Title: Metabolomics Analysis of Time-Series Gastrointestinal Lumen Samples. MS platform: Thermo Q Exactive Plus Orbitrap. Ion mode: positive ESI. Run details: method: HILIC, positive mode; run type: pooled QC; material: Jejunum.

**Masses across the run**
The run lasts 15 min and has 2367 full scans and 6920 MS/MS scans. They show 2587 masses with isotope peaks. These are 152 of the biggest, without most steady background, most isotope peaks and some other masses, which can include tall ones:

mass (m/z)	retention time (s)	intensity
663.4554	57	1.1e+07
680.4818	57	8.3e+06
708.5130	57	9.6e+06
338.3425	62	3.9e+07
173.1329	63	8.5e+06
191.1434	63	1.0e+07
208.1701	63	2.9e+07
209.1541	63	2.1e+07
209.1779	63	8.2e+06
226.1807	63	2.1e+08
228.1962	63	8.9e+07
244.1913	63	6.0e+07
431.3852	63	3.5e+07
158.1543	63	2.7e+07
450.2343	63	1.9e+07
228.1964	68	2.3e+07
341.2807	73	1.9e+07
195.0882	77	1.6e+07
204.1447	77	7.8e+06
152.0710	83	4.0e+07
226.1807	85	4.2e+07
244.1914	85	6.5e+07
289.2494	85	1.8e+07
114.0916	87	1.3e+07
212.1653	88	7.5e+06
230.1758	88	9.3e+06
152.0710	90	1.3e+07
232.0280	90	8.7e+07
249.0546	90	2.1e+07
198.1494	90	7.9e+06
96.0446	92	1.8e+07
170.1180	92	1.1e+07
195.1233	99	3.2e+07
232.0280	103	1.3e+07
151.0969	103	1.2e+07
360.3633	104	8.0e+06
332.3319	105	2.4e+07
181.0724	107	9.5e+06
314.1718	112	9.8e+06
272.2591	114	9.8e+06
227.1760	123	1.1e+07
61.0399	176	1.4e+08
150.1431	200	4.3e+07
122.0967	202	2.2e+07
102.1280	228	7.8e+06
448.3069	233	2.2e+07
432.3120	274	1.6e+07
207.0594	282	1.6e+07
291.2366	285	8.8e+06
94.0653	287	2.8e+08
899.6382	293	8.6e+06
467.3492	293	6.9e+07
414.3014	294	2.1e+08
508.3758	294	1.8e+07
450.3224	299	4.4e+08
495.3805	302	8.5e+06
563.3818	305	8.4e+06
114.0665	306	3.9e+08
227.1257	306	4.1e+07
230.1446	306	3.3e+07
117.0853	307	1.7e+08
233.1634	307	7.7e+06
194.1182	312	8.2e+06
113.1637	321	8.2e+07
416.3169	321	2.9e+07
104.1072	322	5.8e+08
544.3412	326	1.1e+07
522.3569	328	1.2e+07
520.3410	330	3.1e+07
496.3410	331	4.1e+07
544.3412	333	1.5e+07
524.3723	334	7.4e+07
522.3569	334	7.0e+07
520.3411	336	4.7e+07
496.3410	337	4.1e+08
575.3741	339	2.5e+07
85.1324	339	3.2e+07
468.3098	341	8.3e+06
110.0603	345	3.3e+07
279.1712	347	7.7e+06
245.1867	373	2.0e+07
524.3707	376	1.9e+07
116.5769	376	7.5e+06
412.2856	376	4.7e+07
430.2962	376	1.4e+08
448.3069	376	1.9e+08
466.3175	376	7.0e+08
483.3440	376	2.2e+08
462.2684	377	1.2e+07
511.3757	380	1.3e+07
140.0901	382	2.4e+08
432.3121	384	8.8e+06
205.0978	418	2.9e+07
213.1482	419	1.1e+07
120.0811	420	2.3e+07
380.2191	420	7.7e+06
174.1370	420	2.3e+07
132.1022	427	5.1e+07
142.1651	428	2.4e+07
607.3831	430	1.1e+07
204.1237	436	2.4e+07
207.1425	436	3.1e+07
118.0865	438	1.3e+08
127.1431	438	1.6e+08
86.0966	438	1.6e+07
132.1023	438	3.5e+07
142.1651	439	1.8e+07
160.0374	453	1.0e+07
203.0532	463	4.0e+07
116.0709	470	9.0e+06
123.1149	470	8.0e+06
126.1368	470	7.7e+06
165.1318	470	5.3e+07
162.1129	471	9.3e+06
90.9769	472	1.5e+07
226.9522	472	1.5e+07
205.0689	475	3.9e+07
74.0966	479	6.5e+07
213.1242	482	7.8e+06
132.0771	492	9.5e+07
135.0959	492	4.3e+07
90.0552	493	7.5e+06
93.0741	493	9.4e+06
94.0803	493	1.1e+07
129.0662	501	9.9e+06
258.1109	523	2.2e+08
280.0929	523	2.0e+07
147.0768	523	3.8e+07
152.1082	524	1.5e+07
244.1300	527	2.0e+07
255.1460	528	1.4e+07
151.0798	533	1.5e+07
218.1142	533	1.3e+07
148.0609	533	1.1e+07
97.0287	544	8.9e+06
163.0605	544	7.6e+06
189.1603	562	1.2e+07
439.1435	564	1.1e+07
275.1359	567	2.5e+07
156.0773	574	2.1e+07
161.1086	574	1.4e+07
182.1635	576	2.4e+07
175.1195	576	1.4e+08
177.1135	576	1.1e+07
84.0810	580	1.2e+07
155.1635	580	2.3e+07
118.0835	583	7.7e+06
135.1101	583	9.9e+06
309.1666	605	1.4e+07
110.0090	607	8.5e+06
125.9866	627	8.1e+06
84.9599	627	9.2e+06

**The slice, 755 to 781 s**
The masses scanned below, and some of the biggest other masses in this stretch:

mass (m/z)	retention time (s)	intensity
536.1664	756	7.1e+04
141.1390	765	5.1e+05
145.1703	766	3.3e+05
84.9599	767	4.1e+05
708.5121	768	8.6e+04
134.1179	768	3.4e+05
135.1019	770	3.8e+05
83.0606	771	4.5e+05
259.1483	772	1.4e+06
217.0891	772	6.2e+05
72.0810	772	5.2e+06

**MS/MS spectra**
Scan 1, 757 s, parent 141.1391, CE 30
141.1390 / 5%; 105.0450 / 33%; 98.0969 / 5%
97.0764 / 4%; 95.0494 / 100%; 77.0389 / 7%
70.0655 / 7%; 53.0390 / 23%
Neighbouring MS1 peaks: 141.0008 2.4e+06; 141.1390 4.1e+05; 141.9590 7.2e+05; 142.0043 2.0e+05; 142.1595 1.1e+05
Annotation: Ion C8H17N2+, likely [M+H]+ of C8H16N2; structure open. Much of the strong signal is not assigned to this ion. The spectrum may be mixed.

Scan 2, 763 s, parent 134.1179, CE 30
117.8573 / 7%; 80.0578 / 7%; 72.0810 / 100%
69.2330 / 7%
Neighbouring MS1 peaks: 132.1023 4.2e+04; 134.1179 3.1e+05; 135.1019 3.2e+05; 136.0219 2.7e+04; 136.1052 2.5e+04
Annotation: Ion C6H16NO2+, likely [M+H]+ of C6H15NO2; structure open. Estimated probability 0.88.
Fragment ions: 72.0810 C4H10N+ loss of C2H6O2
Candidates for C6H15NO2 [M+H]+, with the chance of each: 2-(2-(Dimethylamino)ethoxy)ethanol, CN(C)CCOCCO, p=13%; 2-(3-amino-2-methylpropoxy)ethanol, CC(CN)COCCO, p=3%; something else, p=84%

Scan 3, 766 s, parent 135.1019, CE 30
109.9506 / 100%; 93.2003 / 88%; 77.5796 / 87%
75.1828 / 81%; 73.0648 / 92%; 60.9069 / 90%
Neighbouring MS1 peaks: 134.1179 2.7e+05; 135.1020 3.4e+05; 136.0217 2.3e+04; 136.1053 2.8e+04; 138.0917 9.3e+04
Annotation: Ion C6H15O3+, likely [M+H]+ of C6H14O3; structure open. Much of the strong signal is not assigned to this ion.

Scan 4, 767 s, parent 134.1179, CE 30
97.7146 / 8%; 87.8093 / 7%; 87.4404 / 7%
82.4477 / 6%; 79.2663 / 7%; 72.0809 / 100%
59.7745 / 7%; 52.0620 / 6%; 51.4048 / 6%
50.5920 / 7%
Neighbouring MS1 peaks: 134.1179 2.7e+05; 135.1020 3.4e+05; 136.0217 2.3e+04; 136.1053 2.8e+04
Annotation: Ion C6H16NO2+, likely [M+H]+ of C6H15NO2; structure open. A better scan would help confirm this. Estimated probability 0.89.
Fragment ions: 72.0809 C4H10N+ loss of C2H6O2
Candidates for C6H15NO2 [M+H]+, with the chance of each: 2-(2-(Dimethylamino)ethoxy)ethanol, CN(C)CCOCCO, p=7%; 2-[2-(ethylamino)ethoxy]ethanol, CCNCCOCCO, p=7%; something else, p=86%

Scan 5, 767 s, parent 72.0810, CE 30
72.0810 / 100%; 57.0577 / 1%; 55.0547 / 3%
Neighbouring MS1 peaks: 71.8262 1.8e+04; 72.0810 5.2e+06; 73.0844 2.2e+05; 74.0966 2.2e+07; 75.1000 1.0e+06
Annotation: Composition C4H10N+; not identified further. Estimated probability 1.00.
Fragment ions: 55.0547 C4H7+ loss of NH3; 72.0810 C4H10N+ (precursor)

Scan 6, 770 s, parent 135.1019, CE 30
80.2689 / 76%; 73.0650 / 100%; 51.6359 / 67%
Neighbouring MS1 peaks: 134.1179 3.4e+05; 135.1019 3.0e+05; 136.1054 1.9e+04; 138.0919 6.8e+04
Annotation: Composition C6H15O3+; not identified further. A better scan would help confirm this. Much of the strong signal is not assigned to this ion.

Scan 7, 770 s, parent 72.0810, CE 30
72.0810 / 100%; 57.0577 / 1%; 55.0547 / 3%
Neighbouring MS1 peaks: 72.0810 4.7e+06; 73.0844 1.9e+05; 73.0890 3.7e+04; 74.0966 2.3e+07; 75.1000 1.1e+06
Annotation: Ion C4H10N+, likely [M+H]+ of C4H9N; structure open. Estimated probability 0.92.
Fragment ions: 55.0547 C4H7+ loss of NH3; 72.0810 C4H10N+ (precursor)
Candidates, with the chance of each: Pyrrolidine, C1CCNC1 as [M+H]+, p=25%; 1-amino-2-methylpropan-2-ol, CC(C)(O)CN as [M+H-H2O]+, p=5%; something else, p=70%

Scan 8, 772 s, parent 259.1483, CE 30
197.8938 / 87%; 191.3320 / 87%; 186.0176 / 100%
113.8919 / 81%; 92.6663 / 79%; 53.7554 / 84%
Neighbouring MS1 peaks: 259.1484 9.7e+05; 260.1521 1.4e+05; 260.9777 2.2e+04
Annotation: Reads as inorganic or metal-containing ion. A better scan would help confirm this. Estimated probability 0.78.

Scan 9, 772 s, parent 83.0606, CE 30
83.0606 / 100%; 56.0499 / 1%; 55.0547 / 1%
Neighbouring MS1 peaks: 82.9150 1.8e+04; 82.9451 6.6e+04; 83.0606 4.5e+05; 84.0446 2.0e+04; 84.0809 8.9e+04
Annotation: Ion C4H7N2+, likely [M+H]+ of C4H6N2; structure open. Estimated probability 0.93.
Fragment ions: 56.0499 C3H6N+ loss of HCN; 83.0606 C4H7N2+ (precursor)
Candidates for C4H6N2 [M+H]+, with the chance of each: Fomepizole, Cc1cn[nH]c1, p=35%; 4-methylimidazole, Cc1cnc[nH]1, p=5%; N-methylpyrazole, Cn1cccn1, p=4%; 5-methyl-1H-pyrazole, Cc1ccn[nH]1, p=3%; 1-Methylimidazole, Cn1ccnc1, p=3%; something else, p=50%

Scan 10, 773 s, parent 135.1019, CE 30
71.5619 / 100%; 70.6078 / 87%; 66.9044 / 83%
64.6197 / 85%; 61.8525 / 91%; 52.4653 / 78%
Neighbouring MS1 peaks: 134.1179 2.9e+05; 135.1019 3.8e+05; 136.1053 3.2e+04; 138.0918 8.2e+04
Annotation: Best ion formula, uncertain: C6H15O3+. A better scan would help confirm this. Much of the strong signal is not assigned to this ion.

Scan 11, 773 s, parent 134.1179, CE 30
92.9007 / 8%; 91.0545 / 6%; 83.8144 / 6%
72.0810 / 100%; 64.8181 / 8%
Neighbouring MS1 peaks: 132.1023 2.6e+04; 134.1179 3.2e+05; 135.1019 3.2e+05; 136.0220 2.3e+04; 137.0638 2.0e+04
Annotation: Ion C6H16NO2+, likely [M+H]+ of C6H15NO2; structure open. Estimated probability 0.96.
Fragment ions: 72.0810 C4H10N+ loss of C2H6O2
Candidates for C6H15NO2 [M+H]+, with the chance of each: 2-(2-(Dimethylamino)ethoxy)ethanol, CN(C)CCOCCO, p=8%; 2-[2-(ethylamino)ethoxy]ethanol, CCNCCOCCO, p=7%; something else, p=85%

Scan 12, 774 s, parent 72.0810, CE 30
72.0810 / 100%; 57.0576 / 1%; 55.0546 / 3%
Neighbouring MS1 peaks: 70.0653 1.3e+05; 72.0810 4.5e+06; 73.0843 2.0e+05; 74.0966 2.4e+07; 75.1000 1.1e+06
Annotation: Ion C4H10N+, likely [M+H]+ of C4H9N; structure open. Estimated probability 0.92.
Fragment ions: 55.0546 C4H7+ loss of NH3; 72.0810 C4H10N+ (precursor)
Candidates, with the chance of each: Pyrrolidine, C1CCNC1 as [M+H]+, p=25%; 1-amino-2-methylpropan-2-ol, CC(C)(O)CN as [M+H-H2O]+, p=5%; something else, p=70%

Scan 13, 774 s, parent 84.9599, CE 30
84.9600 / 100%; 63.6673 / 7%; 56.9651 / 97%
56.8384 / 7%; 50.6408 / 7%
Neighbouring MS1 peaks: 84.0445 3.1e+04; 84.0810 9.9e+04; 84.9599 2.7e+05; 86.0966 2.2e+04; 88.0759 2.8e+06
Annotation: Reads as inorganic or metal-containing ion. A better scan would help confirm this. Estimated probability 0.78.

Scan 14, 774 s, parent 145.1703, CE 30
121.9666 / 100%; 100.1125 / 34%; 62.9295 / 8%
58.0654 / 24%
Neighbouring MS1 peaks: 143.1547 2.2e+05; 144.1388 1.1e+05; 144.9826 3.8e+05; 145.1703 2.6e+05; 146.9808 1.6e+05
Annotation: Best ion formula, uncertain: C8H21N2+. Much of the strong signal is not assigned to this ion. The spectrum may be mixed.

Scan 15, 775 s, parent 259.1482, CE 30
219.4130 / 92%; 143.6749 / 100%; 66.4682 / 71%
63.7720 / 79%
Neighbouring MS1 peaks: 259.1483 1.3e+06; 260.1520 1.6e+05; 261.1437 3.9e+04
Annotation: Reads as inorganic or metal-containing ion. A better scan would help confirm this. Estimated probability 0.78.

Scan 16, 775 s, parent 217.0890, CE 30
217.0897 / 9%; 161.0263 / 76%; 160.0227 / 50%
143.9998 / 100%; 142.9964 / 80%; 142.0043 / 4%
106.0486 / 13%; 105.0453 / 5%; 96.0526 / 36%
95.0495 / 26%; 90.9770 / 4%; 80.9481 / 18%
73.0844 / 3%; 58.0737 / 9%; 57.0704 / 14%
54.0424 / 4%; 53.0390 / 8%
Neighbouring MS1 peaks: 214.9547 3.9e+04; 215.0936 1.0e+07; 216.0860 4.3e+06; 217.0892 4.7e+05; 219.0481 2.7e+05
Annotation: Losses from the precursor: C4H8 to 161.0263. Low-mass fragments fit 95.0495 C6H7O+, 57.0704 C4H9+, 53.0390 C4H5+.

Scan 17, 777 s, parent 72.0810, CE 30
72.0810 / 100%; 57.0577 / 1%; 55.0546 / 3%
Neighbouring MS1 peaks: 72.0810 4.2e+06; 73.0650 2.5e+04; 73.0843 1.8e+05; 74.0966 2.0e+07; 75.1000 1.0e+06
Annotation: Ion C4H10N+, likely [M+H]+ of C4H9N; structure open. Estimated probability 0.92.
Fragment ions: 55.0546 C4H7+ loss of NH3; 72.0810 C4H10N+ (precursor)
Candidates, with the chance of each: Pyrrolidine, C1CCNC1 as [M+H]+, p=25%; 1-amino-2-methylpropan-2-ol, CC(C)(O)CN as [M+H-H2O]+, p=5%; something else, p=70%

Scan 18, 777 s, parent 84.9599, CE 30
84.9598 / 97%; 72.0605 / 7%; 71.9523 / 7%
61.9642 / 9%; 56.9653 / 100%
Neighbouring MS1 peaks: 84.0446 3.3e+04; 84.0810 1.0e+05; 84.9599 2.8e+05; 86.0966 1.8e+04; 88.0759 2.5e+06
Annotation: Reads as inorganic or metal-containing ion. A better scan would help confirm this. Estimated probability 0.78.

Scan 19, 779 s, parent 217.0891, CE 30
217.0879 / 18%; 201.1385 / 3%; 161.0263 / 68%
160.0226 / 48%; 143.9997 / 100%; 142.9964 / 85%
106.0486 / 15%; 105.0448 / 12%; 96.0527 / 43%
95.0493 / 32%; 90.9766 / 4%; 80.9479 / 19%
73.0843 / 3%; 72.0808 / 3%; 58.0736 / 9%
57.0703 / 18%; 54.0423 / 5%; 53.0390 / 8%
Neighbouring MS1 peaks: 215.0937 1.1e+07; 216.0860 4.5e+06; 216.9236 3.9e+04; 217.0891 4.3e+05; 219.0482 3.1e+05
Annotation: Losses from the precursor: C4H8 to 161.0263. Low-mass fragments fit 95.0493 C6H7O+, 57.0703 C4H9+, 53.0390 C4H5+.

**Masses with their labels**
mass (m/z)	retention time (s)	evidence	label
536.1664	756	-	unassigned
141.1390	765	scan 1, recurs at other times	probably C8H16N2 [M+H]+ (the spectrum may be mixed) (perhaps background, or a peak's tail)
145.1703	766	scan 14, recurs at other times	tentatively C8H21N2+ (the spectrum may be mixed) (perhaps background, or a peak's tail)
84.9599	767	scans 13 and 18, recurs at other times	probably an inorganic or metal-containing ion (perhaps background, or a peak's tail)
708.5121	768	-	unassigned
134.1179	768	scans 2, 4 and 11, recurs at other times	probably C6H15NO2 [M+H]+ (perhaps background, or a peak's tail)
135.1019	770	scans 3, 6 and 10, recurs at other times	probably C6H14O3 [M+H]+ (the spectrum may be mixed) (perhaps background, or a peak's tail)
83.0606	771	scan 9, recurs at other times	probably C4H6N2 [M+H]+ (perhaps background, or a peak's tail)
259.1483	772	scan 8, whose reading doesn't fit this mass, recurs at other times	unassigned (perhaps background, or a peak's tail)
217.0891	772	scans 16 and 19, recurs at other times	unassigned (perhaps background, or a peak's tail)
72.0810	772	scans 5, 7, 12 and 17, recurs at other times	probably C4H9N [M+H]+ (perhaps background, or a peak's tail)